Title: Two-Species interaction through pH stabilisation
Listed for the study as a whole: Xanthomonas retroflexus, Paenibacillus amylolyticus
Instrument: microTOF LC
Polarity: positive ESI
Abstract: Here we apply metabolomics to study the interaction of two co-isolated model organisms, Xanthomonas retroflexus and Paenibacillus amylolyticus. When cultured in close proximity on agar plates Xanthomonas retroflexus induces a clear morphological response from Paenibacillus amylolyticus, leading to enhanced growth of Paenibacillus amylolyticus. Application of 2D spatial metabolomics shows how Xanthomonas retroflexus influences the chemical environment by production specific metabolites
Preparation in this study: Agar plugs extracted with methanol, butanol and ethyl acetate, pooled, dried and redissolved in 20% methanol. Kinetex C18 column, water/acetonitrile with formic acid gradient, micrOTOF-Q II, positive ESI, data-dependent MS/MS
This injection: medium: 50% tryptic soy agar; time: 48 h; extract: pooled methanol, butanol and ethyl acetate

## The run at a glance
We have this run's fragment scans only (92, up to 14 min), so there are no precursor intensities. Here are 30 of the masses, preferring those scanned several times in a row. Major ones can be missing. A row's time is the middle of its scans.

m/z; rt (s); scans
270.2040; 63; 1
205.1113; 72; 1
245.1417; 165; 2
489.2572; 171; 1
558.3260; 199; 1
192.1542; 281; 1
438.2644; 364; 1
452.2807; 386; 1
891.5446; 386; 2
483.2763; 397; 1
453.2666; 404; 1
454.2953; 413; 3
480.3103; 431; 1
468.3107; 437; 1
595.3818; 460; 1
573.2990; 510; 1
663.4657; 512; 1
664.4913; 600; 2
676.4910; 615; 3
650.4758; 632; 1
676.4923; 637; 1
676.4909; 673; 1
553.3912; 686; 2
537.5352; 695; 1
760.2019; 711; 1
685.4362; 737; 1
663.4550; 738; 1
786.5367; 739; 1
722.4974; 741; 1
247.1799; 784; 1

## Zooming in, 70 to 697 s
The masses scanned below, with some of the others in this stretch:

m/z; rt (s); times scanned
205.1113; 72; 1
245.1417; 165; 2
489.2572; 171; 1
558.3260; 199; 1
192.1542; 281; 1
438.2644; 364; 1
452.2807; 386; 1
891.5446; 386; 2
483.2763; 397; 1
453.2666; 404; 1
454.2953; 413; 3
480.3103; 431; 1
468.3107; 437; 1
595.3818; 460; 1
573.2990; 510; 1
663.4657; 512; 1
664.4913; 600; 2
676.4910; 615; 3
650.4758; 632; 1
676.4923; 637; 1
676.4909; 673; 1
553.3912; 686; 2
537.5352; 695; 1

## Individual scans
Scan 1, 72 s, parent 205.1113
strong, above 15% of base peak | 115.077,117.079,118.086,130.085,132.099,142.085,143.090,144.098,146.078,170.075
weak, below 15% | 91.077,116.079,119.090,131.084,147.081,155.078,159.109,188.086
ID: Probably not a sample metabolite as such: calcium adduct ion, CaC6H19N3O2+. This scan alone may not settle the call.

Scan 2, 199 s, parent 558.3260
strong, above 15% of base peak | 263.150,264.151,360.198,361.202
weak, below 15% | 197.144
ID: [M+H]+ of C29H43N5O6; a weak lead is CC(C)C(N)C(=O)NC(C(=O)N1CCCC1C(=O)N1CCCC1C(=O)NC(Cc1ccccc1)C(=O)O)C(C)C or something close to it. Class: Polypeptides. This scan alone may not settle the call.

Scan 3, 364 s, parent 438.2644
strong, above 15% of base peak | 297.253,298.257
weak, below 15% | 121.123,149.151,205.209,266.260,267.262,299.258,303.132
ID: Ion formula C20H41NO7P+; adduct and structure open. This scan alone may not settle the call.

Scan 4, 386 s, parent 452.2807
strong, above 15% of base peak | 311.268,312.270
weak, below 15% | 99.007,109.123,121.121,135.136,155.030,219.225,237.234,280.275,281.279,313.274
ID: Ion formula C21H43NO7P+; adduct and structure open. This scan alone may not settle the call.

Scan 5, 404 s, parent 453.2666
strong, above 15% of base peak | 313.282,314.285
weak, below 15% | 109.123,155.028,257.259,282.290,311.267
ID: Best ion formula, uncertain: C26H38NaO5+. This ion alone may not settle the call. Some main peaks are unassigned, so the spectrum may be mixed.

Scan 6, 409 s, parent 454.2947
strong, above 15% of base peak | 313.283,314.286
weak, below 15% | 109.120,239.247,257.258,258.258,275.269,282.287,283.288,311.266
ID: Ion formula C21H45NO7P+; adduct and structure open. This scan alone may not settle the call.

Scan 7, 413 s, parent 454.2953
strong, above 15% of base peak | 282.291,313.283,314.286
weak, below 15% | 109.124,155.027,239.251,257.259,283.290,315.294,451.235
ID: Ion formula C21H45NO7P+; adduct and structure open. This scan alone may not settle the call.

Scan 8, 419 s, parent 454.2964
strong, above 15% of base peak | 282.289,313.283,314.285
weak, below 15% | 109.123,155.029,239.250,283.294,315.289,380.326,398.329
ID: Best ion formula, uncertain: C21H45NO7P+. This scan alone may not settle the call.

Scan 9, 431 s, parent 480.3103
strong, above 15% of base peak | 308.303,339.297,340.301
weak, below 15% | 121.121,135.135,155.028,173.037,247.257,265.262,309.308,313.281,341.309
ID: Ion formula C23H47NO7P+; adduct and structure open. This scan alone may not settle the call.

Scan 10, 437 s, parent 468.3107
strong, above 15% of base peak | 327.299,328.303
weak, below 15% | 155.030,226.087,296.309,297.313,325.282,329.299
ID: Ion formula C22H47NO7P+; adduct and structure open. This scan alone may not settle the call.

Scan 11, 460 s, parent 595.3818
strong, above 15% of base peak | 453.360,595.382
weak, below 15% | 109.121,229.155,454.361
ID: Tentatively CCCCCCCCCc1ccc(OCCOCCOCCOCCOCCOCCOCCOCCO)cc1 (C31H56O9, [M+Na]+). This ion alone may not settle the call.
Fragment ions: m/z 229.155 C14H22NaO+; m/z 595.382 precursor

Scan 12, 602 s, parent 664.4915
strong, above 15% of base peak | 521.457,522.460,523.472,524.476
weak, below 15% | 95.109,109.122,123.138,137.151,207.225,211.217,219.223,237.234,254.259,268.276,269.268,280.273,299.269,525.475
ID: Ion formula C35H71NO8P+; adduct and structure open. Class: Glycerophospholipids. This scan alone may not settle the call.
Fragment ions: m/z 523.472 C33H63O4+

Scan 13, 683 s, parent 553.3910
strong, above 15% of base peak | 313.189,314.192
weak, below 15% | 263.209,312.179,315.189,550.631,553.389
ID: Best ion formula, uncertain: C30H58NaO5S+. This scan alone may not settle the call. Some main peaks are unassigned, so the spectrum may be mixed.

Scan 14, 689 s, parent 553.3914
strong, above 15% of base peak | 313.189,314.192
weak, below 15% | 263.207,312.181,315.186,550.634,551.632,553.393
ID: Best ion formula, uncertain: C30H58NaO5S+. Some main peaks are unassigned, so the spectrum may be mixed.

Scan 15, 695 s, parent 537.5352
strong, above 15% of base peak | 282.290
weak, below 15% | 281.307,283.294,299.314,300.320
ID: [M+H]+ of C34H68N2O2; a weak lead is N-[2-(hexadecanoylamino)ethyl]hexadecanamide, CCCCCCCCCCCCCCCC(=O)NCCNC(=O)CCCCCCCCCCCCCCC or something close to it. Class: Fatty Acyls.

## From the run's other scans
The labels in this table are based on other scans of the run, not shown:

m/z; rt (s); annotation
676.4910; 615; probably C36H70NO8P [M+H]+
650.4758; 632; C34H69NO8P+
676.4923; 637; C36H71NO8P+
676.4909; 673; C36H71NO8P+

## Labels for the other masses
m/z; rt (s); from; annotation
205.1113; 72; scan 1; probably a calcium adduct ion
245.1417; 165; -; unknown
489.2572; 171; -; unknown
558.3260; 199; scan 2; tentatively CC(C)C(N)C(=O)NC(C(=O)N1CCCC1C(=O)N1CCCC1C(=O)NC(Cc1ccccc1)C(=O)O)C(C)C or an isomer, C29H43N5O6 [M+H]+
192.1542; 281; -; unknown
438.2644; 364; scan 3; probably C20H41NO7P+
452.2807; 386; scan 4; probably C21H43NO7P+
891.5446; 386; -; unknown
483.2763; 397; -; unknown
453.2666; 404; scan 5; tentatively C26H38NaO5+ (the spectrum may be mixed)
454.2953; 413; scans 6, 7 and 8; probably C21H45NO7P+
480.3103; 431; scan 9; probably C23H47NO7P+
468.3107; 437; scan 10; probably C22H47NO7P+
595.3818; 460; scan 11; tentatively CCCCCCCCCc1ccc(OCCOCCOCCOCCOCCOCCOCCOCCO)cc1, C31H56O9 [M+Na]+, usually a lab contaminant
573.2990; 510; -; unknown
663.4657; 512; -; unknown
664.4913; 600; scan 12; probably C35H71NO8P+
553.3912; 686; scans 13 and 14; tentatively C30H58NaO5S+ (the spectrum may be mixed)
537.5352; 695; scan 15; tentatively N-[2-(hexadecanoylamino)ethyl]hexadecanamide or an isomer, C34H68N2O2 [M+H]+, usually a lab contaminant